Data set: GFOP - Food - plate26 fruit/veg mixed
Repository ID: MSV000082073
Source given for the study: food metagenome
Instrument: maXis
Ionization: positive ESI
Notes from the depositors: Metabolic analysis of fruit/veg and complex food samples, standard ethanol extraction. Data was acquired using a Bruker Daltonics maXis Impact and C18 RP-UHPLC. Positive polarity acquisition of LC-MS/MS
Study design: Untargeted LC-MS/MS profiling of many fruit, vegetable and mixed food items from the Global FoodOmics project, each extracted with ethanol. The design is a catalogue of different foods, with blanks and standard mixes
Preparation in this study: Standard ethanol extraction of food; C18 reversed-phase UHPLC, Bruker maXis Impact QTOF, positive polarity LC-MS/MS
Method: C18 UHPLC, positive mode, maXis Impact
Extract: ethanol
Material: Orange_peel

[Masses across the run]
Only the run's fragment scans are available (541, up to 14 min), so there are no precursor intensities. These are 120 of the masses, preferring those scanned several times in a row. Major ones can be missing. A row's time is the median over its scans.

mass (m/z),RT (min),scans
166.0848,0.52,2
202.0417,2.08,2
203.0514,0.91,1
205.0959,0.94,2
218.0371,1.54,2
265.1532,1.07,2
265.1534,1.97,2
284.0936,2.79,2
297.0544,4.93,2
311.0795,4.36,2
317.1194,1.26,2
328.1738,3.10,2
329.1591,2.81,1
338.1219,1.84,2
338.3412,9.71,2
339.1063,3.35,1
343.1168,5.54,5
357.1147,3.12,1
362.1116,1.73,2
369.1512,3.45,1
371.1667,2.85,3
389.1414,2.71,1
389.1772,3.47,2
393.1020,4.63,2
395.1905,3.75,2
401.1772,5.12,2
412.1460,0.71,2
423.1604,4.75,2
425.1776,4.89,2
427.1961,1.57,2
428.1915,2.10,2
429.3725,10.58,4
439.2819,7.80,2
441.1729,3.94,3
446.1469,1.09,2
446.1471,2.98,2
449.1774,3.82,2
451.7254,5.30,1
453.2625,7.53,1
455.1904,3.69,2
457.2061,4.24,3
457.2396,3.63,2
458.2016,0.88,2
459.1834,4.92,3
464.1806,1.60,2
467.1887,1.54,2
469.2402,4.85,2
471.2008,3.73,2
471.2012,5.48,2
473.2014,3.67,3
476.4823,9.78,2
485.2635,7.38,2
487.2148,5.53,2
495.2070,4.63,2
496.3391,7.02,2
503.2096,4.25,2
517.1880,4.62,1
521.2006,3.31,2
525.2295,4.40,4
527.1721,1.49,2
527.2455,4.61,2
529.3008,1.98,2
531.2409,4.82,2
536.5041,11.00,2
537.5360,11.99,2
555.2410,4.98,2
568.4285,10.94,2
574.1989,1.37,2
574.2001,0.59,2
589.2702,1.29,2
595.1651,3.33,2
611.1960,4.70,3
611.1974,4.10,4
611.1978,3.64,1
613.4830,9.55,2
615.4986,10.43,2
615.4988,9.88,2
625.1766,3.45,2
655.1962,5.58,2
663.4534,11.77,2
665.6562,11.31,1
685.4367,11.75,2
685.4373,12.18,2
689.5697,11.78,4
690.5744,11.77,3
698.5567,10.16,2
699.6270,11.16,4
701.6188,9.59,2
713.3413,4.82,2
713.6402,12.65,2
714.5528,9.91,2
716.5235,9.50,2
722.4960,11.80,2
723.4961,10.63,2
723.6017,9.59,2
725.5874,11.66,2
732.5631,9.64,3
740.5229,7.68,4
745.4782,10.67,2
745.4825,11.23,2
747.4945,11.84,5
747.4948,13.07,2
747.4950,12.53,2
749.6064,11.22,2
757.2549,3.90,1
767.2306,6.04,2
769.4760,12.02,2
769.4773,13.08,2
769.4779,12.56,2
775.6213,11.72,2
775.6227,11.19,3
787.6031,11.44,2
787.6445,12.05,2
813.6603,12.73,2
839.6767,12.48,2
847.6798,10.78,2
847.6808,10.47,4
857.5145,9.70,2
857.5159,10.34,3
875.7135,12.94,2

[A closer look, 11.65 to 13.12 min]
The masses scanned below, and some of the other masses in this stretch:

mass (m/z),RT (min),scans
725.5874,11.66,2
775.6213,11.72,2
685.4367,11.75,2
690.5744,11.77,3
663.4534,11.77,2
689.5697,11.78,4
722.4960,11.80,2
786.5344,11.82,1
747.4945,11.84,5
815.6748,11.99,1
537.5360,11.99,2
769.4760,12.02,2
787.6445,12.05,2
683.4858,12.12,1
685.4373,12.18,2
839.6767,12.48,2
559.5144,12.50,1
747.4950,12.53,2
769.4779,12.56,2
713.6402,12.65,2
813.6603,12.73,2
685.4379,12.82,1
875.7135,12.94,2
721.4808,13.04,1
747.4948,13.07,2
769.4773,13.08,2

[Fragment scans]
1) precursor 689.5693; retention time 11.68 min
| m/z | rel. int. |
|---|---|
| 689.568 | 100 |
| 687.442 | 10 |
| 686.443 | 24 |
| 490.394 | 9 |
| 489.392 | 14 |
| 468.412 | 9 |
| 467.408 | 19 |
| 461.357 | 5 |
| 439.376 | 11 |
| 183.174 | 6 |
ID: Composition C41H78NaO6+; not identified further. (p = 0.99). Likely class: Glycerolipids.
Peak formulas, by exact mass:
- m/z 183.174 C12H23O+
- m/z 461.357 C27H50NaO4+
- m/z 467.408 C29H55O4+
- m/z 489.392 C29H54NaO4+
- m/z 689.568 precursor

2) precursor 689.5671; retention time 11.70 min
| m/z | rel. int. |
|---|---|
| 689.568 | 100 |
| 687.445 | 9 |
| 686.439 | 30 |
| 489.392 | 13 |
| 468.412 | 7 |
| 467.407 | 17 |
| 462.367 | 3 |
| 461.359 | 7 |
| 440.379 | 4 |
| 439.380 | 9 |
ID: Composition C41H78NaO6+; not identified further.

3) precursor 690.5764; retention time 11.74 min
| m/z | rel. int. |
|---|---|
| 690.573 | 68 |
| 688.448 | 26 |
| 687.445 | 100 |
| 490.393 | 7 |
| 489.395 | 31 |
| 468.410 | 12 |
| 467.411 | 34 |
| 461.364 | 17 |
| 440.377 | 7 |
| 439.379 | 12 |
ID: Best ion formula, uncertain: C41H78NaO6+. The selected precursor is its M+1 isotope peak.

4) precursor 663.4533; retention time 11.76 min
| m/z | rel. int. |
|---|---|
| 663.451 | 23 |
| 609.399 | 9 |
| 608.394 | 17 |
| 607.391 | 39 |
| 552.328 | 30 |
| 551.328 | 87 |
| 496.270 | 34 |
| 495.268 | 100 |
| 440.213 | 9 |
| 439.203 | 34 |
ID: Tris(2,4-di-tert-butylphenyl)phosphate, C42H63O4P, [M+H]+, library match (level 2). SMILES CC(C)(C)c1ccc(OP(=O)(Oc2ccc(C(C)(C)C)cc2C(C)(C)C)Oc2ccc(C(C)(C)C)cc2C(C)(C)C)c(C(C)(C)C)c1 Isomers are not excluded.
Peak formulas, by exact mass:
- m/z 439.203 C26H32O4P+
- m/z 551.328 C34H48O4P+
- m/z 607.391 C38H56O4P+ (C4H8 lost)
- m/z 609.399 C38H58O4P+ (C4H6 lost)
- m/z 663.451 precursor

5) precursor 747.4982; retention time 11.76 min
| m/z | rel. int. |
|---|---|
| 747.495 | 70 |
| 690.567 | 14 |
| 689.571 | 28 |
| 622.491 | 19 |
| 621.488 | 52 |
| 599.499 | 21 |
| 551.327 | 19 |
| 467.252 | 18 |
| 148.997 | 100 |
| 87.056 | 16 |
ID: C41H73NaO8P+; most likely C41H73O8P as [M+Na]+. No structure assigned.

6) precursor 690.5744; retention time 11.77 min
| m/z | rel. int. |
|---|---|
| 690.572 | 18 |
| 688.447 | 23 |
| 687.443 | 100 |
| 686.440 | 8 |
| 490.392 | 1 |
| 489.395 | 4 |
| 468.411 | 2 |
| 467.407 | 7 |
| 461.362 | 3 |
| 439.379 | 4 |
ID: Best ion formula, uncertain: C41H78NaO6+. The selected precursor is its M+1 isotope peak.

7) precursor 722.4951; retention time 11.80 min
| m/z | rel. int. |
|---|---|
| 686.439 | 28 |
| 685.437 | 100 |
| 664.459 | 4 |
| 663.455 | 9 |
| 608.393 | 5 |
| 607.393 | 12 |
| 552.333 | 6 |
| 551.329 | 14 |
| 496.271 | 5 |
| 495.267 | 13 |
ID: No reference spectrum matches. Tentative formulas, best first: C37H73NO10P+, score 0.10.

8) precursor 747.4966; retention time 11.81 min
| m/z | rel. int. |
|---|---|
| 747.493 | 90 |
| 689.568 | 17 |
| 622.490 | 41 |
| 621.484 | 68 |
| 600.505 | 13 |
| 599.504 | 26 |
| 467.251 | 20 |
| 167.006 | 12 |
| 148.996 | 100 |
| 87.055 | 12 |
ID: C41H73NaO8P+; most likely C41H73O8P as [M+Na]+. No structure assigned. (p = 0.95). Likely class: Glycerophospholipids.
Peak formulas, by exact mass:
- m/z 148.996 C2H7NaO4P+
- m/z 167.006 C2H9NaO5P+
- m/z 599.504 C39H67O4+

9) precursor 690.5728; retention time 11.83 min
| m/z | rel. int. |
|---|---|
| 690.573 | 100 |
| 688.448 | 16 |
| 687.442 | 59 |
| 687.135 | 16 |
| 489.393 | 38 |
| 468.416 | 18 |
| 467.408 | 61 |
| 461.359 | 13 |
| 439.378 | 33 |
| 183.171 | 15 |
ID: Best ion formula, uncertain: C41H78NaO6+.

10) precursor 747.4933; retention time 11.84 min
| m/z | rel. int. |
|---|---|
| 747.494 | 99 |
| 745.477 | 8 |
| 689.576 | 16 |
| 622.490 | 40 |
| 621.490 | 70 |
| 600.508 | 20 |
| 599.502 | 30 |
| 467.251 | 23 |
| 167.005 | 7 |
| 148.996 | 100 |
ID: C41H73NaO8P+; most likely C41H73O8P as [M+Na]+. No structure assigned. (p = 0.98). Likely class: Glycerophospholipids.
Peak formulas, by exact mass:
- m/z 148.996 C2H7NaO4P+
- m/z 747.494 precursor

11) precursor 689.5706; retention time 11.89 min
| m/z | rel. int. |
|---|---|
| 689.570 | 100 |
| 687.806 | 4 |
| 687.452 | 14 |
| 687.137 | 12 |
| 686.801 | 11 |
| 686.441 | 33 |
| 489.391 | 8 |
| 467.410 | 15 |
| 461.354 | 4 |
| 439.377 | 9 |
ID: Composition C41H78NaO6+; not identified further.

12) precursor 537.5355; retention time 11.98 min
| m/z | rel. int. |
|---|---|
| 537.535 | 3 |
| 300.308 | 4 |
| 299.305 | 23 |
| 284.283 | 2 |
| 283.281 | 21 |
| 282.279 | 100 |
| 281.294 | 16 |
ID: [M+H]+ of C34H68N2O2; a weak lead is N-[2-(hexadecanoylamino)ethyl]hexadecanamide, CCCCCCCCCCCCCCCC(=O)NCCNC(=O)CCCCCCCCCCCCCCC or something close to it. (p = 0.68). Likely class: Fatty Acyls.
Peak formulas, by exact mass:
- m/z 281.294 C18H37N2+
- m/z 282.279 C18H36NO+
- m/z 299.305 C18H39N2O+
- m/z 537.535 precursor

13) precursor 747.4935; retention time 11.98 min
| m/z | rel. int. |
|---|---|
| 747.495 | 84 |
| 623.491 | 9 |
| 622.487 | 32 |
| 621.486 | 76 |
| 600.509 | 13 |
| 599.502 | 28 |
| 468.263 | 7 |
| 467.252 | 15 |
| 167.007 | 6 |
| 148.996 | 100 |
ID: C41H73NaO8P+; most likely C41H73O8P as [M+Na]+. No structure assigned. (p = 0.98). Likely class: Glycerophospholipids.
Peak formulas, by exact mass:
- m/z 148.996 C2H7NaO4P+
- m/z 747.495 precursor

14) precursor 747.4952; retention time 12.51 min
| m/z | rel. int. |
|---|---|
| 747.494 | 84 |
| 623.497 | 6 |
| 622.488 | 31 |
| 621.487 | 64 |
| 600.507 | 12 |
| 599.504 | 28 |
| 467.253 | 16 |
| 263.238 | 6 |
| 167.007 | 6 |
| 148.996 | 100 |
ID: C41H73NaO8P+; most likely C41H73O8P as [M+Na]+. No structure assigned. (p = 0.99).
Peak formulas, by exact mass:
- m/z 148.996 C2H7NaO4P+
- m/z 167.007 C2H9NaO5P+
- m/z 599.504 C39H67O4+
- m/z 623.497 C39H68NaO4+
- m/z 747.494 precursor

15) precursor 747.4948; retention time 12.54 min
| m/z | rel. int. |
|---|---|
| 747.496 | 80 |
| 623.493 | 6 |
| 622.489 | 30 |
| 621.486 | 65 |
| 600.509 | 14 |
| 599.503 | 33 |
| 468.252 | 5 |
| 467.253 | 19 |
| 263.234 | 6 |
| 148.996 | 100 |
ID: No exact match. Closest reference: PG 36:4 ([M+Na]+ 793.4990), shifted by -46.0055 (-CH2O2). Likely C41H73O8P, observed as [M+Na]+. The formula is firmer than the structure.
Peak formulas, by exact mass:
- m/z 148.996 C2H7NaO4P+
- m/z 599.503 C39H67O4+
- m/z 747.496 precursor

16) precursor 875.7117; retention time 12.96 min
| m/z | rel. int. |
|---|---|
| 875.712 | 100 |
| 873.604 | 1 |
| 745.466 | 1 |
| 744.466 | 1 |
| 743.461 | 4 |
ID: Best ion formula, uncertain: C57H95O6+. Another ion of the same compound would help confirm this.

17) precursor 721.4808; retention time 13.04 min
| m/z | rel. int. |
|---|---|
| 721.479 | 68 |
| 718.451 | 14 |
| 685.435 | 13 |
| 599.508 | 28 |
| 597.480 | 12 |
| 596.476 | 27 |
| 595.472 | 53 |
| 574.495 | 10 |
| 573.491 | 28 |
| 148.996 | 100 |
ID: C39H71NaO8P+; most likely C39H71O8P as [M+Na]+. No structure assigned.

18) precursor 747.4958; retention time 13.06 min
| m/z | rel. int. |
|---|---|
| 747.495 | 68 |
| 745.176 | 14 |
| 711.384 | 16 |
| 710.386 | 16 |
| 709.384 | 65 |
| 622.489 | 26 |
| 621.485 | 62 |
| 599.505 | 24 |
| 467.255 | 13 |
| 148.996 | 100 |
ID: CCCCCC=CCC=CCCCCCCCC(=O)OCC(COP(=O)(O)OCC)OC(=O)CCCCCCCC=CCC=CCCCCC or a close isomer (C41H73O8P, [M+Na]+).

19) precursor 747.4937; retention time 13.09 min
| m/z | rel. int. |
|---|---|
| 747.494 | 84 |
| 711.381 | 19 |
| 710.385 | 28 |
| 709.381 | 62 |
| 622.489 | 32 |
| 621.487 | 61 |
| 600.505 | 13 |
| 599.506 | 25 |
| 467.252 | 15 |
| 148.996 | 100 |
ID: CCCCCC=CCC=CCCCCCCCC(=O)OCC(COP(=O)(O)OCC)OC(=O)CCCCCCCC=CCC=CCCCCC or a close isomer (C41H73O8P, [M+Na]+).

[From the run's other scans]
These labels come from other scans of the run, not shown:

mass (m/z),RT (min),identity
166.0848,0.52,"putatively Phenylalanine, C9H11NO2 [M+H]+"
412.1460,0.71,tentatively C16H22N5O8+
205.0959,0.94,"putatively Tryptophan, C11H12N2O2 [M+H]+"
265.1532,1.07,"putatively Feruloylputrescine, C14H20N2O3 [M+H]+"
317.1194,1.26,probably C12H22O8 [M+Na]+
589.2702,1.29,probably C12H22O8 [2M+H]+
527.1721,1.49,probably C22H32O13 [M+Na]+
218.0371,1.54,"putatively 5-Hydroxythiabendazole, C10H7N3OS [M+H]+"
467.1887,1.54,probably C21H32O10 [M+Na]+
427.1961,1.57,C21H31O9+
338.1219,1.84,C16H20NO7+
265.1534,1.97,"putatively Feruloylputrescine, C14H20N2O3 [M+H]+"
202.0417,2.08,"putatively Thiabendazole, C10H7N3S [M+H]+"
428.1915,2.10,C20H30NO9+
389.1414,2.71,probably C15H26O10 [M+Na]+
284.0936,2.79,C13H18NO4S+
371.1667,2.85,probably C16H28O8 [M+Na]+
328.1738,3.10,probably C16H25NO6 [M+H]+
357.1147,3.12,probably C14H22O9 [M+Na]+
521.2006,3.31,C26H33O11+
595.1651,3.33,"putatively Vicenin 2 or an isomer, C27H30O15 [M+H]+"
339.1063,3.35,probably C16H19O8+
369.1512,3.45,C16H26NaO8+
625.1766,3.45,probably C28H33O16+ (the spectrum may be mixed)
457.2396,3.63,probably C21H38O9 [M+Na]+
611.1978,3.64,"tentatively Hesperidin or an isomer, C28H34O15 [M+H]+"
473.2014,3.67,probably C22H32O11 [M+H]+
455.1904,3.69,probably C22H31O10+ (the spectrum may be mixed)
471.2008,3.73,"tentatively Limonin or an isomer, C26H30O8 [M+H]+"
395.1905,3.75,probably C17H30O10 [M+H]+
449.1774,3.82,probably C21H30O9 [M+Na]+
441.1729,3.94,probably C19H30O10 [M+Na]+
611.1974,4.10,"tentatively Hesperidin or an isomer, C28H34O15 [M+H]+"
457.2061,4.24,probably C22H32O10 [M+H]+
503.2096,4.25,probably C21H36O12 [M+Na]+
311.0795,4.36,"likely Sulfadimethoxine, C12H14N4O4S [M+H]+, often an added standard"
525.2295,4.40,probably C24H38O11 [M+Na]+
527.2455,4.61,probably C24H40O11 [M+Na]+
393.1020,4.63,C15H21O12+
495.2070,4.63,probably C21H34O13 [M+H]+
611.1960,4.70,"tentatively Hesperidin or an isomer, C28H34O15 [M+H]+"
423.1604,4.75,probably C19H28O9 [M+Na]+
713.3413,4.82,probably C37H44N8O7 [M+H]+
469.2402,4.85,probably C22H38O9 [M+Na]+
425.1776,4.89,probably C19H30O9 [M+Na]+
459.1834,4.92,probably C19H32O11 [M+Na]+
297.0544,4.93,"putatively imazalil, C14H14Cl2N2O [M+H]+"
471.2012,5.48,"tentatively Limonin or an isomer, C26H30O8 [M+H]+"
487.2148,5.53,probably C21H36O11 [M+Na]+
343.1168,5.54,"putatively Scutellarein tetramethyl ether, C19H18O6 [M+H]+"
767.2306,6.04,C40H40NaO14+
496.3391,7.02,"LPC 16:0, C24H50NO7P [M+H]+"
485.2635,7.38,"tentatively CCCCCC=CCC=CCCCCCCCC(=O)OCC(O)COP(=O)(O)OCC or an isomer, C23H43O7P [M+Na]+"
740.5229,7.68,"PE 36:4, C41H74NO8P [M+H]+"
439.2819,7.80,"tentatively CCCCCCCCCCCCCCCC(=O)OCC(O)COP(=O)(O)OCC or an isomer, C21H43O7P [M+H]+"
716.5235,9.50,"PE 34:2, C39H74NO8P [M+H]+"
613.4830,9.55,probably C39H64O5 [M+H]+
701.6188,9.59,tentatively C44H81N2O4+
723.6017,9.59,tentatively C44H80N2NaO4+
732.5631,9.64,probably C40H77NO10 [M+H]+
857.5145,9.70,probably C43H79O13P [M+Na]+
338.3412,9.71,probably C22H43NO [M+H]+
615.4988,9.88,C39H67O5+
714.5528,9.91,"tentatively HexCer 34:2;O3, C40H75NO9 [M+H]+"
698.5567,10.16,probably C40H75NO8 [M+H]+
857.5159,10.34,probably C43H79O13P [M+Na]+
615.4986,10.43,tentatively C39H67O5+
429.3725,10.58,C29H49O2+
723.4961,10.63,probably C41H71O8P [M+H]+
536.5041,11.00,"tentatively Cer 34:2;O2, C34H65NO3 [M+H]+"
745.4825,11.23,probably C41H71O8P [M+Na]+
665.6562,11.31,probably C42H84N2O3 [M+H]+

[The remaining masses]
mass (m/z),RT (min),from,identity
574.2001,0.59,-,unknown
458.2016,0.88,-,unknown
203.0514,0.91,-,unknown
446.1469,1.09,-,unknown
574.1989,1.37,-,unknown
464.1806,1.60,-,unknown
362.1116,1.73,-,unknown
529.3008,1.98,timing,probably [2M+H]+ of the molecule that gives 265.1534 (putatively Feruloylputrescine)
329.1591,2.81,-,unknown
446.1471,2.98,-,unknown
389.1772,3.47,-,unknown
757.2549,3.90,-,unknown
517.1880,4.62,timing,probably [M+Na]+ of the molecule that gives 495.2070 (C21H34O13)
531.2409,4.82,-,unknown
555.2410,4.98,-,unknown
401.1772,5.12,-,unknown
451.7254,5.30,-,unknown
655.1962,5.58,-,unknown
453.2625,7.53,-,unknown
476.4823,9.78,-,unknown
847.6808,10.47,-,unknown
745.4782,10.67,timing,probably [M+Na]+ of the molecule that gives 723.4961 (C41H71O8P)
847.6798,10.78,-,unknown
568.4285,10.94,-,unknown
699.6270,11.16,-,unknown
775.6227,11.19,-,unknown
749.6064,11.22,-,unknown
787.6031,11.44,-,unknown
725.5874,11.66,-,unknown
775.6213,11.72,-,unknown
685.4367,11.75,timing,"probably [M+Na]+ of the molecule that gives 663.4534 (putatively Tris(2,4-di-tert-butylphenyl)phosphate), usually a lab contaminant"
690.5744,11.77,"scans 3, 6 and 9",perhaps an isotope peak of C41H78NaO6+
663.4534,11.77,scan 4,"putatively Tris(2,4-di-tert-butylphenyl)phosphate, C42H63O4P [M+H]+, usually a lab contaminant"
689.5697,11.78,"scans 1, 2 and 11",C41H78NaO6+
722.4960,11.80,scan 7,unknown
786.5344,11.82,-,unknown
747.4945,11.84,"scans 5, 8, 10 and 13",probably C41H73O8P [M+Na]+
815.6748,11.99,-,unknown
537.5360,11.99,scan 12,"tentatively N-[2-(hexadecanoylamino)ethyl]hexadecanamide or an isomer, C34H68N2O2 [M+H]+, usually a lab contaminant"
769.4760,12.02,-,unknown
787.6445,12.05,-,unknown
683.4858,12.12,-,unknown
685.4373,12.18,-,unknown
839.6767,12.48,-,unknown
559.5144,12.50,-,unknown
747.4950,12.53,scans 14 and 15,probably C41H73O8P [M+Na]+
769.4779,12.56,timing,probably [M+2Na-H]+ of the molecule that gives 747.4950 (C41H73O8P)
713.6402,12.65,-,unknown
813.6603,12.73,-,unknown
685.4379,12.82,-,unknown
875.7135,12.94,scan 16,tentatively C57H95O6+
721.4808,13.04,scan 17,probably C39H71O8P [M+Na]+
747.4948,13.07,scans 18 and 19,"likely CCCCCC=CCC=CCCCCCCCC(=O)OCC(COP(=O)(O)OCC)OC(=O)CCCCCCCC=CCC=CCCCCC or an isomer, C41H73O8P [M+Na]+"
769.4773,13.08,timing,probably [M+2Na-H]+ of the molecule that gives 747.4948 (C41H73O8P)

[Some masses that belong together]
- At 1.97 min, 2 masses probably come from one molecule, putatively Feruloylputrescine (C14H20N2O3): 265.1534 [M+H]+ and 529.3008 [2M+H]+.
- At 4.63 min, 2 masses probably come from one molecule, C21H34O13: 495.2070 [M+H]+ and 517.1880 [M+Na]+.
- At 10.63 min, 2 masses probably come from one molecule, C41H71O8P: 723.4961 [M+H]+ and 745.4782 [M+Na]+.
- At 11.77 min, 2 masses probably come from one molecule, putatively Tris(2,4-di-tert-butylphenyl)phosphate (C42H63O4P), usually a lab contaminant: 663.4534 [M+H]+ and 685.4367 [M+Na]+.
- At 12.53 min, 2 masses probably come from one molecule, C41H73O8P: 747.4950 [M+Na]+ and 769.4779 [M+2Na-H]+.
- At 13.07 min, 2 masses probably come from one molecule, likely CCCCCC=CCC=CCCCCCCCC(=O)OCC(COP(=O)(O)OCC)OC(=O)CCCCCCCC=CCC=CCCCCC or an isomer (C41H73O8P): 747.4948 [M+Na]+ and 769.4773 [M+2Na-H]+.